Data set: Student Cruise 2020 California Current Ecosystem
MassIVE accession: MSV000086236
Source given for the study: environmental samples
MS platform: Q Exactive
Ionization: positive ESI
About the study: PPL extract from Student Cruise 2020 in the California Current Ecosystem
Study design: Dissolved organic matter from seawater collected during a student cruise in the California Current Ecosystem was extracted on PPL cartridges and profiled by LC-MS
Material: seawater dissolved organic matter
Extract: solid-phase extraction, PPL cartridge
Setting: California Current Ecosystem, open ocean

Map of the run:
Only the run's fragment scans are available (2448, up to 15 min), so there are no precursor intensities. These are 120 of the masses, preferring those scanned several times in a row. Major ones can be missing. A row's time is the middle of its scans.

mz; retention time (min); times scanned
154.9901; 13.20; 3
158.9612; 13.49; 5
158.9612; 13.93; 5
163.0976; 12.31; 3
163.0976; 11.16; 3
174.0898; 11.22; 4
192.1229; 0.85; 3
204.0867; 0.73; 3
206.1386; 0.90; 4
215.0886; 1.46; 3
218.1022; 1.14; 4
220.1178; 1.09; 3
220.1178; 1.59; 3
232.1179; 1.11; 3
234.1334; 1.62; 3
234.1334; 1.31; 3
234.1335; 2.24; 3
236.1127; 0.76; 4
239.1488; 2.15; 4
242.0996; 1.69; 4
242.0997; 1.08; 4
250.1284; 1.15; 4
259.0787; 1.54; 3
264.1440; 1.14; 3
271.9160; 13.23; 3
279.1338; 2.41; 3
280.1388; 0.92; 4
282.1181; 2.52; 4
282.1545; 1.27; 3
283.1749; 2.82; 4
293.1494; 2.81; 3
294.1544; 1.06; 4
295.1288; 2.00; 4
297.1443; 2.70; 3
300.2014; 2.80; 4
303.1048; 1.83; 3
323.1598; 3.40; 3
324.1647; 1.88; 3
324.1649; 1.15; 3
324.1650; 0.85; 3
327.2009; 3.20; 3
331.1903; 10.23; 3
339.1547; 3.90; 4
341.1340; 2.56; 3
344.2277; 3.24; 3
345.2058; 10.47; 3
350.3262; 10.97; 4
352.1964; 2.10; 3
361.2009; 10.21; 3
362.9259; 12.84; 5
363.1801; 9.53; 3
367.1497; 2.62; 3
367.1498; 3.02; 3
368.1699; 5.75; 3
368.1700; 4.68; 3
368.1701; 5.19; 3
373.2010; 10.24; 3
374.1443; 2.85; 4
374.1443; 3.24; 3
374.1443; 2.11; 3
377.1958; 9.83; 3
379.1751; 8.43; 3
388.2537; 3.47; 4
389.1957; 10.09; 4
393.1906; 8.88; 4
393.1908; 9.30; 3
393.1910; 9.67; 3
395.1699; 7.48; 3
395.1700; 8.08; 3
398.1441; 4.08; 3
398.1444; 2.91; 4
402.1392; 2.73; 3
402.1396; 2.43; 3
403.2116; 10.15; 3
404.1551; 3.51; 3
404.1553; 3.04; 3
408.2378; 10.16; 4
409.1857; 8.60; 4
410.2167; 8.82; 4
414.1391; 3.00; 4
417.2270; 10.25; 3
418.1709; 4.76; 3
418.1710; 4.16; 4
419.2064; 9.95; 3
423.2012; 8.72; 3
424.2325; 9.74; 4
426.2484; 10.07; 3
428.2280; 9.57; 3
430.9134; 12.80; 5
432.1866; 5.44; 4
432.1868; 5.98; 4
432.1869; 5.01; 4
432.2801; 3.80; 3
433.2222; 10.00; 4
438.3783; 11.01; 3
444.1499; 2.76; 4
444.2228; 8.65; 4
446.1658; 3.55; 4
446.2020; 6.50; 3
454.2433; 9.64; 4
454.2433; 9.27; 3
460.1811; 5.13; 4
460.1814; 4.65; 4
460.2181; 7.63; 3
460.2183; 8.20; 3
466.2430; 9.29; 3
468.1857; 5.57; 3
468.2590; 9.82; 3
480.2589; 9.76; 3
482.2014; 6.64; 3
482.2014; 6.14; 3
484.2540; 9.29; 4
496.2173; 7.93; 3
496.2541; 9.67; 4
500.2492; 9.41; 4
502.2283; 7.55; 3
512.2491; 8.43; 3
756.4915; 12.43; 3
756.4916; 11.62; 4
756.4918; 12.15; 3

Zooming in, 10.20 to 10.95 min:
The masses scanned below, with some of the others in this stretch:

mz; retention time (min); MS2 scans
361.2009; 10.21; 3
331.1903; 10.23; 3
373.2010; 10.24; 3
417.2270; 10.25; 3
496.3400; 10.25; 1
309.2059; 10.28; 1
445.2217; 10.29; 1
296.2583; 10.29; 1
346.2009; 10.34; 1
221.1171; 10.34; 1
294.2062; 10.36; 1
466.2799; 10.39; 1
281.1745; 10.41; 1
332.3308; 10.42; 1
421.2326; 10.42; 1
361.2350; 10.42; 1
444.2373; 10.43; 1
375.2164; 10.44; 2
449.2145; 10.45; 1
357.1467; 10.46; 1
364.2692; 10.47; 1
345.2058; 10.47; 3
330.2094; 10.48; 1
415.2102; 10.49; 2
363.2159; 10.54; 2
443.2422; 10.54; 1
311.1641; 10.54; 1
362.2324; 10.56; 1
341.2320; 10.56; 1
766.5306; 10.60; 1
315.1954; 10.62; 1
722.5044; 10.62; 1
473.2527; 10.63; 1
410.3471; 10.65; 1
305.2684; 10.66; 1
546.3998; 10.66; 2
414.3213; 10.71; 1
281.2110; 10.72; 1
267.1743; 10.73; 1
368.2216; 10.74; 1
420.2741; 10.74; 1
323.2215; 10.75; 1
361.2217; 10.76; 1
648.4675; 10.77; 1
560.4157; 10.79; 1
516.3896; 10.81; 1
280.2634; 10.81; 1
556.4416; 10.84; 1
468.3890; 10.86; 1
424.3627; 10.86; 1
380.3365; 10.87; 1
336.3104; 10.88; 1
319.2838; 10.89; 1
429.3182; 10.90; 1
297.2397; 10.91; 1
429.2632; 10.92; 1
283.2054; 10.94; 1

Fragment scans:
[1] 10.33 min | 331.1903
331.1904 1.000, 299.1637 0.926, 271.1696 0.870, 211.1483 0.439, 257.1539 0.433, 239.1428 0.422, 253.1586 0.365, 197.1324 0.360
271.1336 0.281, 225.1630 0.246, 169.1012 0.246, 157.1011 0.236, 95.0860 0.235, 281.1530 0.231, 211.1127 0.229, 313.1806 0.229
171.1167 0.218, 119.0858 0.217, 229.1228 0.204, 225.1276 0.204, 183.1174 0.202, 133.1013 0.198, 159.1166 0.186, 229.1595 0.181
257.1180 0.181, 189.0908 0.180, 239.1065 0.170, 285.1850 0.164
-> Ion formula C20H27O4+; adduct and structure open. (p = 1.00).
Fragment ions:
  331.1904: C20H27O4+ precursor
  313.1806: C20H25O3+ (loss of H2O)
  285.1850: C19H25O2+ (loss of CH2O2)
  271.1696: C18H23O2+ (loss of C2H4O2)
  271.1336: C17H19O3+ (loss of C3H8O)
  257.1539: C17H21O2+ (loss of C3H6O2)
  257.1180: C16H17O3+ (loss of C4H10O)
  253.1586: C18H21O+ (loss of C2H6O3)
  239.1428: C17H19O+ (loss of C3H8O3)
  229.1595: C16H21O+ (loss of C4H6O3)
  229.1228: C15H17O2+ (loss of C5H10O2)
  225.1276: C16H17O+ (loss of C4H10O3)
  211.1483: C16H19+ (loss of C4H8O4)
  211.1127: C15H15O+ (loss of C5H12O3)
  197.1324: C15H17+ (loss of C5H10O4)
  189.0908: C12H13O2+ (loss of C8H14O2)
  183.1174: C14H15+ (loss of C6H12O4)
  171.1167: C13H15+ (loss of C7H12O4)
  169.1012: C13H13+ (loss of C7H14O4)
  159.1166: C12H15+ (loss of C8H12O4)
  157.1011: C12H13+ (loss of C8H14O4)
  133.1013: C10H13+ (loss of C10H14O4)
  119.0858: C9H11+
  95.0860: C7H11+

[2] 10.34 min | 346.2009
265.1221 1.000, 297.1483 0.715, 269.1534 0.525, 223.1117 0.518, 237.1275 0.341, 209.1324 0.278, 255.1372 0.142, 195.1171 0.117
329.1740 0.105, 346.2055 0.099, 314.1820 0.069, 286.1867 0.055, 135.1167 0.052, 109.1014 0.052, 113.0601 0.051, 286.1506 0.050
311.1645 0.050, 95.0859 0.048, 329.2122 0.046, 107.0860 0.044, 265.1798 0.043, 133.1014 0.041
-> C20H28NO4+; most likely C20H24O4 as [M+NH4]+. No structure assigned. (p = 0.98).
Fragment ions:
  346.2055: C20H28NO4+ precursor
  311.1645: C20H23O3+ (loss of H2O + NH3)
  269.1534: C18H21O2+ (loss of C2H7NO2)
  265.1798: C16H25O3+ (loss of C4H3NO)
  265.1221: C18H17O2+
  237.1275: C17H17O+
  209.1324: C16H17+ (loss of C4H11NO4)
  195.1171: C15H15+ (loss of C5H13NO4)
  135.1167: C10H15+
  133.1014: C10H13+
  113.0601: C6H9O2+
  109.1014: C8H13+
  107.0860: C8H11+
  95.0859: C7H11+

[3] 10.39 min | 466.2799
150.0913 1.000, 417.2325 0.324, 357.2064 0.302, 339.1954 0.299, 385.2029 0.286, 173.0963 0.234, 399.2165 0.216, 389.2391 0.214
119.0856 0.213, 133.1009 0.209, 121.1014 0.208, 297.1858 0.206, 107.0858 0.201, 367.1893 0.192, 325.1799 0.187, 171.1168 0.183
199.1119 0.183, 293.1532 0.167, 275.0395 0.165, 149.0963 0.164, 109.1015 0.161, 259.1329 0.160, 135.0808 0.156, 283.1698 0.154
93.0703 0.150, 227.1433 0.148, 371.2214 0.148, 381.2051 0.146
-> Ion formula C25H40NO7+; adduct and structure open. (p = 0.99).
Fragment ions:
  399.2165: C24H31O5+
  385.2029: C23H29O5+
  357.2064: C22H29O4+
  339.1954: C22H27O3+
  259.1329: C16H19O3+
  227.1433: C16H19O+
  199.1119: C14H15O+
  173.0963: C12H13O+
  171.1168: C13H15+
  150.0913: C9H12NO+
  149.0963: C10H13O+
  135.0808: C9H11O+
  133.1009: C10H13+
  121.1014: C9H13+
  119.0856: C9H11+
  109.1015: C8H13+
  107.0858: C8H11+
  93.0703: C7H9+

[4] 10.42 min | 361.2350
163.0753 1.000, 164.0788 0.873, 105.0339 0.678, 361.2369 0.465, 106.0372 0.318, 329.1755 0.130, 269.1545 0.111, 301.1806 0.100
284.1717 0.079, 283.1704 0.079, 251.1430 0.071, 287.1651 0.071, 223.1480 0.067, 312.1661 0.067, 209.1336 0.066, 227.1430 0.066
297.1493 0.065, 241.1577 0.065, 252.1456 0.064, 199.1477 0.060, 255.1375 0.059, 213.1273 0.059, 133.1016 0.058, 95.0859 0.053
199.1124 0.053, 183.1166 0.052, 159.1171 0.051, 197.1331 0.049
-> [M+Na]+ of C20H34O4; best candidate, uncertain: CC(C)(C)CC(C)(C)c1ccc(OCCOCCOCCO)cc1. This ion alone may not settle the call. (p = 0.60).
Fragment ions:
  361.2369: C20H34NaO4+ precursor
  241.1577: C15H22NaO+ (loss of C5H12O3)
  223.1480: C17H19+
  197.1331: C15H17+
  183.1166: C14H15+
  163.0753: C10H11O2+
  159.1171: C12H15+
  133.1016: C10H13+
  105.0339: C7H5O+
  95.0859: C7H11+

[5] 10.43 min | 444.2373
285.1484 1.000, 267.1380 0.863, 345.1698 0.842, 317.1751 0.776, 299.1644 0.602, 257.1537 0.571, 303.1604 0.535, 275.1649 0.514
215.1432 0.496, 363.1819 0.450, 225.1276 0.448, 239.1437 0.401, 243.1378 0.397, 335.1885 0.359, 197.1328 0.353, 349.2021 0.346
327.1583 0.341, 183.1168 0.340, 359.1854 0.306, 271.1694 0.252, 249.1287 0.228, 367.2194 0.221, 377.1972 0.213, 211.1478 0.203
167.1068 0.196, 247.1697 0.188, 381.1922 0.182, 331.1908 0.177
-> Ion formula C25H34NO6+; adduct and structure open. (p = 0.97).
Fragment ions:
  377.1972: C21H29O6+ (loss of C4H5N)
  363.1819: C20H27O6+ (loss of C5H7N)
  359.1854: C21H27O5+ (loss of C4H7NO)
  349.2021: C20H29O5+ (loss of C5H5NO)
  345.1698: C20H25O5+ (loss of C5H9NO)
  335.1885: C22H25NO2+•
  331.1908: C20H27O4+ (loss of C5H7NO2)
  317.1751: C19H25O4+ (loss of C6H9NO2)
  303.1604: C18H23O4+ (loss of C7H11NO2)
  299.1644: C19H23O3+ (loss of C6H11NO3)
  285.1484: C18H21O3+ (loss of C7H13NO3)
  275.1649: C17H23O3+ (loss of C8H11NO3)
  271.1694: C18H23O2+ (loss of C7H11NO4)
  267.1380: C18H19O2+ (loss of C7H15NO4)
  257.1537: C17H21O2+ (loss of C8H13NO4)
  249.1287: C18H17O+ (loss of C7H17NO5)
  247.1697: C16H23O2+ (loss of C9H11NO4)
  243.1378: C16H19O2+
  239.1437: C17H19O+
  225.1276: C16H17O+
  215.1432: C15H19O+
  211.1478: C16H19+
  197.1328: C15H17+
  183.1168: C14H15+
  167.1068: C10H15O2+

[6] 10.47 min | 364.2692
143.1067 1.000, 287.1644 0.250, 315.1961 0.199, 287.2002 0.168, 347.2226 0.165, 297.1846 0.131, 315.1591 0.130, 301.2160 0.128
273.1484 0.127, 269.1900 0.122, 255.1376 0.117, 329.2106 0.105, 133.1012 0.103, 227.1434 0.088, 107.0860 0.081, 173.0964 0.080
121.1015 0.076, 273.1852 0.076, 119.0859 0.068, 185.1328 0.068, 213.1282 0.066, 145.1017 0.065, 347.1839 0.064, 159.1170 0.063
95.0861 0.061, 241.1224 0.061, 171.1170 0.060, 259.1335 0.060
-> C18H38NO6+; most likely C18H34O6 as [M+NH4]+. No structure assigned. Much of the strong signal is not assigned to this ion.

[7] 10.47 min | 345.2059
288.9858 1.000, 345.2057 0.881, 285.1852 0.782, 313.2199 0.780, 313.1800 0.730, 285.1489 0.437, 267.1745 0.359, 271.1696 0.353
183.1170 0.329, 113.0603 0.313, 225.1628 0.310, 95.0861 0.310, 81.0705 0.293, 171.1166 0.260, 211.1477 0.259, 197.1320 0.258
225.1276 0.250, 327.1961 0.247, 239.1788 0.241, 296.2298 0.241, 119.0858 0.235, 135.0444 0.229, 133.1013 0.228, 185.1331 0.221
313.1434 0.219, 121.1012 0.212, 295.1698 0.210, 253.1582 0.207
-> Ion formula C21H29O4+; adduct and structure open. (p = 1.00).
Fragment ions:
  345.2057: C21H29O4+ precursor
  327.1961: C21H27O3+ (loss of H2O)
  313.1800: C20H25O3+ (loss of CH4O)
  295.1698: C20H23O2+
  285.1852: C19H25O2+ (loss of C2H4O2)
  285.1489: C18H21O3+ (loss of C3H8O)
  271.1696: C18H23O2+ (loss of C3H6O2)
  267.1745: C19H23O+ (loss of C2H6O3)
  225.1276: C16H17O+ (loss of C5H12O3)
  211.1477: C16H19+ (loss of C5H10O4)
  197.1320: C15H17+ (loss of C6H12O4)
  185.1331: C14H17+ (loss of C7H12O4)
  183.1170: C14H15+ (loss of C7H14O4)
  171.1166: C13H15+ (loss of C8H14O4)
  135.0444: C8H7O2+
  133.1013: C10H13+
  121.1012: C9H13+
  119.0858: C9H11+
  113.0603: C6H9O2+
  95.0861: C7H11+
  81.0705: C6H9+

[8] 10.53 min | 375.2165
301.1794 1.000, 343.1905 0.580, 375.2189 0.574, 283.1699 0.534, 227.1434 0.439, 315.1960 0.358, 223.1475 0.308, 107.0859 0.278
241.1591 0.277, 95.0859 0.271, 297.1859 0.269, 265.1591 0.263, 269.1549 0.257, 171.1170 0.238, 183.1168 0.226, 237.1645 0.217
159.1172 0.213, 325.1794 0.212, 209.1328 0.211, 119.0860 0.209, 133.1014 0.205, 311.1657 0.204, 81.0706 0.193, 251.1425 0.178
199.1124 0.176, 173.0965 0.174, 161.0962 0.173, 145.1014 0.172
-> Ion formula C22H31O5+; adduct and structure open. (p = 1.00).
Fragment ions:
  375.2189: C22H31O5+ precursor
  343.1905: C21H27O4+ (loss of CH4O)
  315.1960: C20H27O3+ (loss of C2H4O2)
  311.1657: C20H23O3+
  297.1859: C20H25O2+ (loss of C2H6O3)
  283.1699: C19H23O2+ (loss of C3H8O3)
  269.1549: C18H21O2+ (loss of C4H10O3)
  265.1591: C19H21O+
  241.1591: C17H21O+ (loss of C5H10O4)
  237.1645: C18H21+ (loss of C4H10O5)
  227.1434: C16H19O+ (loss of C6H12O4)
  209.1328: C16H17+ (loss of C6H14O5)
  199.1124: C14H15O+ (loss of C8H16O4)
  183.1168: C14H15+ (loss of C8H16O5)
  173.0965: C12H13O+
  171.1170: C13H15+
  161.0962: C11H13O+
  159.1172: C12H15+
  145.1014: C11H13+
  133.1014: C10H13+
  119.0860: C9H11+
  107.0859: C8H11+
  95.0859: C7H11+
  81.0706: C6H9+

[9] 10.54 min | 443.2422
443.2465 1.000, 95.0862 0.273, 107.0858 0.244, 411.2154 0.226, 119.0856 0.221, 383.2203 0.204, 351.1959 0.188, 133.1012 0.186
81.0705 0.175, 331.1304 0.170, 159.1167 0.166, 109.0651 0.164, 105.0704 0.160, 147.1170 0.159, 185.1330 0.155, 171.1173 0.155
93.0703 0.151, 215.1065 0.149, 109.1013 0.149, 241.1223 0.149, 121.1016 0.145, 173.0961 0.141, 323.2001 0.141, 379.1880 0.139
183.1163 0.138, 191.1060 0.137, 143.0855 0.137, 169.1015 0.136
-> Ion formula probably C26H35O6+. (p = 0.90).
Fragment ions:
  443.2465: C26H35O6+ precursor
  351.1959: C23H27O3+ (loss of C3H8O3)
  241.1223: C16H17O2+
  215.1065: C14H15O2+
  185.1330: C14H17+
  173.0961: C12H13O+
  171.1173: C13H15+
  169.1015: C13H13+
  159.1167: C12H15+
  147.1170: C11H15+
  143.0855: C11H11+
  133.1012: C10H13+
  121.1016: C9H13+
  119.0856: C9H11+
  109.1013: C8H13+
  109.0651: C7H9O+
  107.0858: C8H11+
  105.0704: C8H9+
  95.0862: C7H11+
  93.0703: C7H9+
  81.0705: C6H9+

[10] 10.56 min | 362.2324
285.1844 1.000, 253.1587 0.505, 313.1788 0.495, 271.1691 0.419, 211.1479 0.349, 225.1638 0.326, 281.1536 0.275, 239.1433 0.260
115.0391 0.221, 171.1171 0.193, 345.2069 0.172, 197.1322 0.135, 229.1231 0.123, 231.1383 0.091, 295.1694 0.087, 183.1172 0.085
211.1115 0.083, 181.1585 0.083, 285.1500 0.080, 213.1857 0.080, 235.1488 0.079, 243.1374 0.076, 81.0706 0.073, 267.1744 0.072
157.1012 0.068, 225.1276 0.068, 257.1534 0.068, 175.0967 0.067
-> C21H32NO4+; most likely C21H28O4 as [M+NH4]+. No structure assigned. (p = 0.83).
Fragment ions:
  345.2069: C21H29O4+ (loss of NH3)
  295.1694: C20H23O2+
  285.1500: C18H21O3+
  281.1536: C19H21O2+
  271.1691: C18H23O2+ (loss of C3H9NO2)
  267.1744: C19H23O+
  257.1534: C17H21O2+ (loss of C4H11NO2)
  253.1587: C18H21O+
  235.1488: C18H19+
  231.1383: C15H19O2+ (loss of C6H13NO2)
  229.1231: C15H17O2+ (loss of C6H15NO2)
  225.1638: C17H21+ (loss of C4H11NO4)
  213.1857: C13H25O2+ (loss of C8H7NO2)
  211.1479: C16H19+ (loss of C5H13NO4)
  197.1322: C15H17+ (loss of C6H15NO4)
  183.1172: C14H15+ (loss of C7H17NO4)
  181.1585: C12H21O+ (loss of C9H11NO3)
  175.0967: C8H15O4+ (loss of C13H17N)
  171.1171: C13H15+ (loss of C8H17NO4)
  157.1012: C12H13+
  115.0391: C5H7O3+
  81.0706: C6H9+

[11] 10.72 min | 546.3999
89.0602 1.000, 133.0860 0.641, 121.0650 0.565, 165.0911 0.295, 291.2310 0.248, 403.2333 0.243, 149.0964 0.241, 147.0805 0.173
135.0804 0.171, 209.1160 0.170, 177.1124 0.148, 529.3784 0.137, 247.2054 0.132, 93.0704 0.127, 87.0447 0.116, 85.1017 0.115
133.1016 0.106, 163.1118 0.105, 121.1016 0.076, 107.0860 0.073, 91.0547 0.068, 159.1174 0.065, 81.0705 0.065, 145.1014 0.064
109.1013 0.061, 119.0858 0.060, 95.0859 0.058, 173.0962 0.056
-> Tentatively CCCCCCCCCc1ccc(OCCOCCOCCOCCOCCOCCOCCO)cc1 or a related isomer (C29H52O8, [M+NH4]+). (p = 0.52). Class: Benzene and substituted derivatives.
Fragment ions:
  403.2333: C20H35O8+ (loss of C9H21N)
  247.2054: C17H27O+
  173.0962: C12H13O+
  165.0911: C10H13O2+
  163.1118: C11H15O+
  159.1174: C12H15+
  149.0964: C10H13O+
  147.0805: C10H11O+
  145.1014: C11H13+
  135.0804: C9H11O+
  133.1016: C10H13+
  121.1016: C9H13+
  121.0650: C8H9O+
  119.0858: C9H11+
  109.1013: C8H13+
  107.0860: C8H11+
  95.0859: C7H11+
  93.0704: C7H9+
  91.0547: C7H7+
  87.0447: C4H7O2+
  85.1017: C6H13+
  81.0705: C6H9+
Candidates for C29H52O8 [M+NH4]+, with the chance of each:
  CCCCCCCCCc1ccc(OCCOCCOCCOCCOCCOCCOCCO)cc1, p=0.21
  CCCCCCC(C)(C)c1ccc(OCCOCCOCCOCCOCCOCCOCCO)cc1, p=0.18
  something else, p=0.61

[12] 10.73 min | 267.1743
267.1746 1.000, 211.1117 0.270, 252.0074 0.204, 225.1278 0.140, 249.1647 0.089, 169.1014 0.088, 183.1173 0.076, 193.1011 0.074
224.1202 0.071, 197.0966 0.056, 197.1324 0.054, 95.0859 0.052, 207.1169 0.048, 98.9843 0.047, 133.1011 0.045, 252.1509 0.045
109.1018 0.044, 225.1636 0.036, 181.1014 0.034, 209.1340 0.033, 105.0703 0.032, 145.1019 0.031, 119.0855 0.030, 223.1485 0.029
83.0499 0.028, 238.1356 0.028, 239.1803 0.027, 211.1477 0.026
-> Ion formula C19H23O+; adduct and structure open. (p = 1.00).
Fragment ions:
  267.1746: C19H23O+ precursor
  252.1509: C18H20O+•
  249.1647: C19H21+ (loss of H2O)
  239.1803: C18H23+ (loss of CO)
  238.1356: C17H18O+•
  225.1636: C17H21+ (loss of C2H2O)
  225.1278: C16H17O+ (loss of C3H6)
  224.1202: C16H16O+•
  223.1485: C17H19+ (loss of C2H4O)
  211.1117: C15H15O+ (loss of C4H8)
  209.1340: C16H17+ (loss of C3H6O)
  207.1169: C16H15+ (loss of C3H8O)
  197.1324: C15H17+ (loss of C4H6O)
  197.0966: C14H13O+ (loss of C5H10)
  193.1011: C15H13+ (loss of C4H10O)
  183.1173: C14H15+ (loss of C5H8O)
  181.1014: C14H13+ (loss of C5H10O)
  169.1014: C13H13+ (loss of C6H10O)
  145.1019: C11H13+ (loss of C8H10O)
  133.1011: C10H13+ (loss of C9H10O)
  119.0855: C9H11+ (loss of C10H12O)
  109.1018: C8H13+ (loss of C11H10O)
  105.0703: C8H9+ (loss of C11H14O)
  95.0859: C7H11+ (loss of C12H12O)
  83.0499: C5H7O+ (loss of C14H16)

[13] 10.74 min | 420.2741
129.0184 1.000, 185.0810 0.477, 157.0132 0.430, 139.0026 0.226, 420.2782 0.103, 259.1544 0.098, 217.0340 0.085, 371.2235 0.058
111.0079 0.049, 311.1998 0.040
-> Ion formula probably C24H38NO5+. (p = 0.89).
Fragment ions:
  420.2782: C24H38NO5+ precursor
  371.2235: C23H31O4+
  259.1544: C13H23O5+ (loss of C11H15N)
  185.0810: C9H13O4+
  157.0132: C6H5O5+
  129.0184: C5H5O4+
  111.0079: C5H3O3+

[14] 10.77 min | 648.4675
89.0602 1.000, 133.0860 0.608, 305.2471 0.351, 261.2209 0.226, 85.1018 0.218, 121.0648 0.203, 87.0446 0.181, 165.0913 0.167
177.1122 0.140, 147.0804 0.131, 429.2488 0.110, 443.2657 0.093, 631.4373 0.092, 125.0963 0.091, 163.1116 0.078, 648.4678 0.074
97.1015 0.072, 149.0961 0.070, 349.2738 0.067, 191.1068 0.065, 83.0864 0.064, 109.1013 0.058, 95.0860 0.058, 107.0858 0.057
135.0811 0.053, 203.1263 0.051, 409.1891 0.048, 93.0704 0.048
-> C34H66NO10+; most likely C34H62O10 as [M+NH4]+. No structure assigned. (p = 0.96).
Fragment ions:
  648.4678: C34H66NO10+ precursor
  349.2738: C22H37O3+
  191.1068: C12H15O2+
  165.0913: C10H13O2+
  163.1116: C11H15O+
  149.0961: C10H13O+
  147.0804: C10H11O+
  135.0811: C9H11O+
  125.0963: C8H13O+
  121.0648: C8H9O+
  109.1013: C8H13+
  107.0858: C8H11+
  97.1015: C7H13+
  95.0860: C7H11+
  93.0704: C7H9+
  87.0446: C4H7O2+
  85.1018: C6H13+
  83.0864: C6H11+

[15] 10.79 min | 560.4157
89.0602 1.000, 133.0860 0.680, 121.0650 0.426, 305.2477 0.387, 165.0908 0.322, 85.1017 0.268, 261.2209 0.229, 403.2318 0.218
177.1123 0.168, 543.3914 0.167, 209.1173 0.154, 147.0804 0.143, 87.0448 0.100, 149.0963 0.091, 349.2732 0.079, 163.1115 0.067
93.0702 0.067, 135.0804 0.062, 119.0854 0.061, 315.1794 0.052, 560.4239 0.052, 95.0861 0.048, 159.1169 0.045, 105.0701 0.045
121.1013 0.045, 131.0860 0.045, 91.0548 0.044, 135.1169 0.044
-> C30H58NO8+; most likely C30H54O8 as [M+NH4]+. No structure assigned. (p = 0.99).
Fragment ions:
  560.4239: C30H58NO8+ precursor
  543.3914: C30H55O8+ (loss of NH3)
  305.2477: C20H33O2+
  209.1173: C12H17O3+
  165.0908: C10H13O2+
  163.1115: C11H15O+
  159.1169: C12H15+
  149.0963: C10H13O+
  147.0804: C10H11O+
  135.1169: C10H15+
  135.0804: C9H11O+
  131.0860: C10H11+
  121.1013: C9H13+
  121.0650: C8H9O+
  119.0854: C9H11+
  105.0701: C8H9+
  95.0861: C7H11+
  93.0702: C7H9+
  91.0548: C7H7+
  87.0448: C4H7O2+
  85.1017: C6H13+

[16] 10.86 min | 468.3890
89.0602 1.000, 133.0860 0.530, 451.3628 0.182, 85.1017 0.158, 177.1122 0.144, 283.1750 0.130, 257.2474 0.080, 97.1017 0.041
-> C24H54NO7+; most likely C24H50O7 as [M+NH4]+. No structure assigned. (p = 0.82). Class: Organooxygen compounds.
Fragment ions:
  451.3628: C24H51O7+ (loss of NH3)
  283.1750: C12H27O7+ (loss of C12H27N)
  257.2474: C16H33O2+
  97.1017: C7H13+
  85.1017: C6H13+
Candidates for C24H50O7 [M+NH4]+, with the chance of each:
  Hexaethylene glycol monododecyl ether, CCCCCCCCCCCCOCCOCCOCCOCCOCCOCCO, p=0.38
  CCCCCCCCCCC(C)OCCOCCOCCOCCOCCOCCO (in silico), p=0.05
  something else, p=0.57

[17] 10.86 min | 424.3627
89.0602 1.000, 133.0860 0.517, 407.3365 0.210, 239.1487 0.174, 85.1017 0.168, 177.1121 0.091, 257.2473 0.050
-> Likely Laureth-5, CCCCCCCCCCCCOCCOCCOCCOCCOCCO or a close isomer (C22H46O6, [M+NH4]+). (p = 0.82). Class: Organooxygen compounds.
Fragment ions:
  407.3365: C22H47O6+ (loss of NH3)
  239.1487: C10H23O6+ (loss of C12H27N)
  85.1017: C6H13+

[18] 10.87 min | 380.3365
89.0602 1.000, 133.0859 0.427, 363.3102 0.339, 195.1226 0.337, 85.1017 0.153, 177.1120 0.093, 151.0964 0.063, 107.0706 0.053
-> Likely 3,6,9,12-Tetraoxatetracosan-1-ol, CCCCCCCCCCCCOCCOCCOCCOCCO or a close isomer (C20H42O5, [M+NH4]+). (p = 0.83). Class: Organooxygen compounds.
Fragment ions:
  195.1226: C8H19O5+ (loss of C12H27N)
  151.0964: C6H15O4+
  107.0706: C4H11O3+
  85.1017: C6H13+

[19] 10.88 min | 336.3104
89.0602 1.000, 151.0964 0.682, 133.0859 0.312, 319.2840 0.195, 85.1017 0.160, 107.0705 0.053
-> Likely Triethylene Glycol Monododecyl Ether, CCCCCCCCCCCCOCCOCCOCCO or a close isomer (C18H38O4, [M+NH4]+). (p = 0.72). Class: Organooxygen compounds.
Fragment ions:
  151.0964: C6H15O4+ (loss of C12H27N)
  107.0705: C4H11O3+
  85.1017: C6H13+

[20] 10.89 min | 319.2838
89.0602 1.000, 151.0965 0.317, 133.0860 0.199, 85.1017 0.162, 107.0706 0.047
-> Appears at about the same time as scan 19, and the two masses fit one molecule, C18H38O4, as [M+NH4]+ there and [M+H]+ here. C18H38O4, seen as [M+H]+. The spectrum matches Triethylene Glycol Monododecyl Ether, CCCCCCCCCCCCOCCOCCOCCO (MSI level 2). Chain isomers are possible.
Fragment ions:
  151.0965: C6H15O4+ (loss of C12H24)
  107.0706: C4H11O3+
  85.1017: C6H13+

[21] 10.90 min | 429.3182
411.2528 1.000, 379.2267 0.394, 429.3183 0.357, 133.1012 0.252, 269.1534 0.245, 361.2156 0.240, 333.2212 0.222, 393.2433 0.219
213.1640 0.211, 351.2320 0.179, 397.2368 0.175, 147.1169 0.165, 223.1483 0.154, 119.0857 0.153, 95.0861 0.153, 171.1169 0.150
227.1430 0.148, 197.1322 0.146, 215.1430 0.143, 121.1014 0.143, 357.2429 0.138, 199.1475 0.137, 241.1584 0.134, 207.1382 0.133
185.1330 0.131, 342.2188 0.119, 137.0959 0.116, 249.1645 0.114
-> Appears at about the same time as scan 17, and the two masses fit one molecule, C22H46O6, as [M+NH4]+ there and [M+Na]+ here. So this ion is probably C22H46NaO6+.

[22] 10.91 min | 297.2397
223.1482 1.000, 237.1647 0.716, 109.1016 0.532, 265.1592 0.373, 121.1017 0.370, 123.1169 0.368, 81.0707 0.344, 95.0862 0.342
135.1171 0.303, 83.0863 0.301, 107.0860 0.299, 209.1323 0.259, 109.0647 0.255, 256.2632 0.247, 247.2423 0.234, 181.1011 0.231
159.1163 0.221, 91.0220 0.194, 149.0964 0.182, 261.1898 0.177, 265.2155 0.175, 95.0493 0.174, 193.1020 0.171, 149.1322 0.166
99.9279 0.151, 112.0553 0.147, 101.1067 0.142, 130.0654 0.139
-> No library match. No formula scored well. Precursor loses CH4O to 265.2155. Low-mass fragments fit 95.0862 C7H11+, 95.0493 C6H7O+.

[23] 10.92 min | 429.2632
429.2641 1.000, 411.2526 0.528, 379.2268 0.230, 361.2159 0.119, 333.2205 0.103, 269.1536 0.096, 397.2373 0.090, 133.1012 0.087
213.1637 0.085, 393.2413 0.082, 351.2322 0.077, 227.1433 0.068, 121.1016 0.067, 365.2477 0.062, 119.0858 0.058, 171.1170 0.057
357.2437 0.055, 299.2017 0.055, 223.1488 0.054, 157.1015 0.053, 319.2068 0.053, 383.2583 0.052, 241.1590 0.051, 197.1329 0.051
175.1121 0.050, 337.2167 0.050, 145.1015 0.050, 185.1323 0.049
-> Ion formula C26H37O5+; adduct and structure open. (p = 0.99).
Fragment ions:
  429.2641: C26H37O5+ precursor
  397.2373: C25H33O4+ (loss of CH4O)
  383.2583: C25H35O3+ (loss of CH2O2)
  379.2268: C25H31O3+
  365.2477: C25H33O2+ (loss of CH2O2 + H2O)
  357.2437: C23H33O3+ (loss of C3H4O2)
  351.2322: C24H31O2+ (loss of C2H6O3)
  337.2167: C23H29O2+ (loss of C3H8O3)
  319.2068: C23H27O+
  299.2017: C20H27O2+ (loss of C6H10O3)
  269.1536: C18H21O2+ (loss of C8H16O3)
  241.1590: C17H21O+ (loss of C9H16O4)
  227.1433: C16H19O+
  223.1488: C17H19+
  213.1637: C16H21+
  197.1329: C15H17+
  185.1323: C14H17+
  175.1121: C12H15O+
  171.1170: C13H15+
  157.1015: C12H13+
  145.1015: C11H13+
  133.1012: C10H13+
  121.1016: C9H13+
  119.0858: C9H11+

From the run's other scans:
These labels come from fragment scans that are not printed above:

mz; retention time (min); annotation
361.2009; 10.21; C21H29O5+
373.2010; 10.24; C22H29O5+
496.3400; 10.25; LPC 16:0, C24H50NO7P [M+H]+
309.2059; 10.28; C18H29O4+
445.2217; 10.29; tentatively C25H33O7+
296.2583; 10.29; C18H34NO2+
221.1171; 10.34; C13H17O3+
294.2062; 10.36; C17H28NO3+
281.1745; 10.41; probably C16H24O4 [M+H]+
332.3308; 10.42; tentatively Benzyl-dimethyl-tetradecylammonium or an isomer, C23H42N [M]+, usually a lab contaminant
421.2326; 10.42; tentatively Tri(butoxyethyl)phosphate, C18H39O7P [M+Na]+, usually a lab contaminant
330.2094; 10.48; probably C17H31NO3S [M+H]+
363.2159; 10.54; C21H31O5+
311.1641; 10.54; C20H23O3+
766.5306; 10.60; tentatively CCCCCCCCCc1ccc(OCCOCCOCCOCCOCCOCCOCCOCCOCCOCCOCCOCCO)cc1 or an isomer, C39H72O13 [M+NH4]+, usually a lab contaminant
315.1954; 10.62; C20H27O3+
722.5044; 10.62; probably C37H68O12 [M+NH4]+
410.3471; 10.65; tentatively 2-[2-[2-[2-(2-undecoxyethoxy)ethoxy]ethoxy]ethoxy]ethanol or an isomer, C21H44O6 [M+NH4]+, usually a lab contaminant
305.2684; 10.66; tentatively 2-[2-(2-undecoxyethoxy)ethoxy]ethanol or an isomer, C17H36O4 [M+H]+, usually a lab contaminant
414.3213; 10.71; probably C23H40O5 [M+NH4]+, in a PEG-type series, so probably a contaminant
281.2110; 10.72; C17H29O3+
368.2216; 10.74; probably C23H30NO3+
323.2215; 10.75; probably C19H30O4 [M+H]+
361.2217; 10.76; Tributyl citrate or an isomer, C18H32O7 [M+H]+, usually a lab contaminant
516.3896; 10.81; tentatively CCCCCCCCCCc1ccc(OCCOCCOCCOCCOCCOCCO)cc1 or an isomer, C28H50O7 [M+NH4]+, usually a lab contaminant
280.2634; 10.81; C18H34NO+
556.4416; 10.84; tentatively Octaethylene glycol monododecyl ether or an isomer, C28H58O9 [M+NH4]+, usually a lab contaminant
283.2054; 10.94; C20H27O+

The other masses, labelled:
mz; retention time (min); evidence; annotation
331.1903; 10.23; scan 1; C20H27O4+
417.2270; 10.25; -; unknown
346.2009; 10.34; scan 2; probably C20H24O4 [M+NH4]+
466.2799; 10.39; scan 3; C25H40NO7+
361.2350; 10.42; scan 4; tentatively CC(C)(C)CC(C)(C)c1ccc(OCCOCCOCCO)cc1, C20H34O4 [M+Na]+, usually a lab contaminant
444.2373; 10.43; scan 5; C25H34NO6+
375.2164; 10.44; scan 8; C22H31O5+
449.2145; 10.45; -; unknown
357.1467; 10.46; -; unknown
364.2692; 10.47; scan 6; probably C18H34O6 [M+NH4]+ (the spectrum may be mixed)
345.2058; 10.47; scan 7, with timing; probably [M+H]+ of the molecule that gives 362.2324 (C21H28O4)
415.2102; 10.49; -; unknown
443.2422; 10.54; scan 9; tentatively C26H35O6+
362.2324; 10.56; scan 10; probably C21H28O4 [M+NH4]+
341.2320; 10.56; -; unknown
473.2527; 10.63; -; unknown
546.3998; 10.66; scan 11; tentatively CCCCCCCCCc1ccc(OCCOCCOCCOCCOCCOCCOCCO)cc1 or an isomer, C29H52O8 [M+NH4]+, usually a lab contaminant
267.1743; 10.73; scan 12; C19H23O+
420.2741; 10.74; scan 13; tentatively C24H38NO5+
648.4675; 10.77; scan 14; probably C34H62O10 [M+NH4]+
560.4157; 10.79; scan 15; probably C30H54O8 [M+NH4]+
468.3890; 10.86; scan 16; probably C24H50O7 [M+NH4]+, in a PEG-type series, so probably a contaminant
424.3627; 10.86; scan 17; likely Laureth-5 or an isomer, C22H46O6 [M+NH4]+, usually a lab contaminant
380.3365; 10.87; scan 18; likely 3,6,9,12-Tetraoxatetracosan-1-ol or an isomer, C20H42O5 [M+NH4]+, usually a lab contaminant
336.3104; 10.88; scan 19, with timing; probably [M+NH4]+ of the molecule that gives 319.2838 (putatively Triethylene Glycol Monododecyl Ether or an isomer), usually a lab contaminant
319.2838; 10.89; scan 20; putatively Triethylene Glycol Monododecyl Ether or an isomer, C18H38O4 [M+H]+, usually a lab contaminant
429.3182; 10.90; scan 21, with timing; probably [M+Na]+ of the molecule that gives 424.3627 (likely Laureth-5 or an isomer), usually a lab contaminant
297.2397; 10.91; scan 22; unknown
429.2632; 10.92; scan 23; C26H37O5+

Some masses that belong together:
- At 10.56 min, 2 masses probably come from one molecule, C21H28O4: 362.2324 [M+NH4]+ and 345.2058 [M+H]+.
- At 10.86 min, 2 masses probably come from one molecule, likely Laureth-5 or an isomer (C22H46O6), usually a lab contaminant: 424.3627 [M+NH4]+ and 429.3182 [M+Na]+.
- At 10.89 min, 2 masses probably come from one molecule, putatively Triethylene Glycol Monododecyl Ether or an isomer (C18H38O4), usually a lab contaminant: 319.2838 [M+H]+ and 336.3104 [M+NH4]+.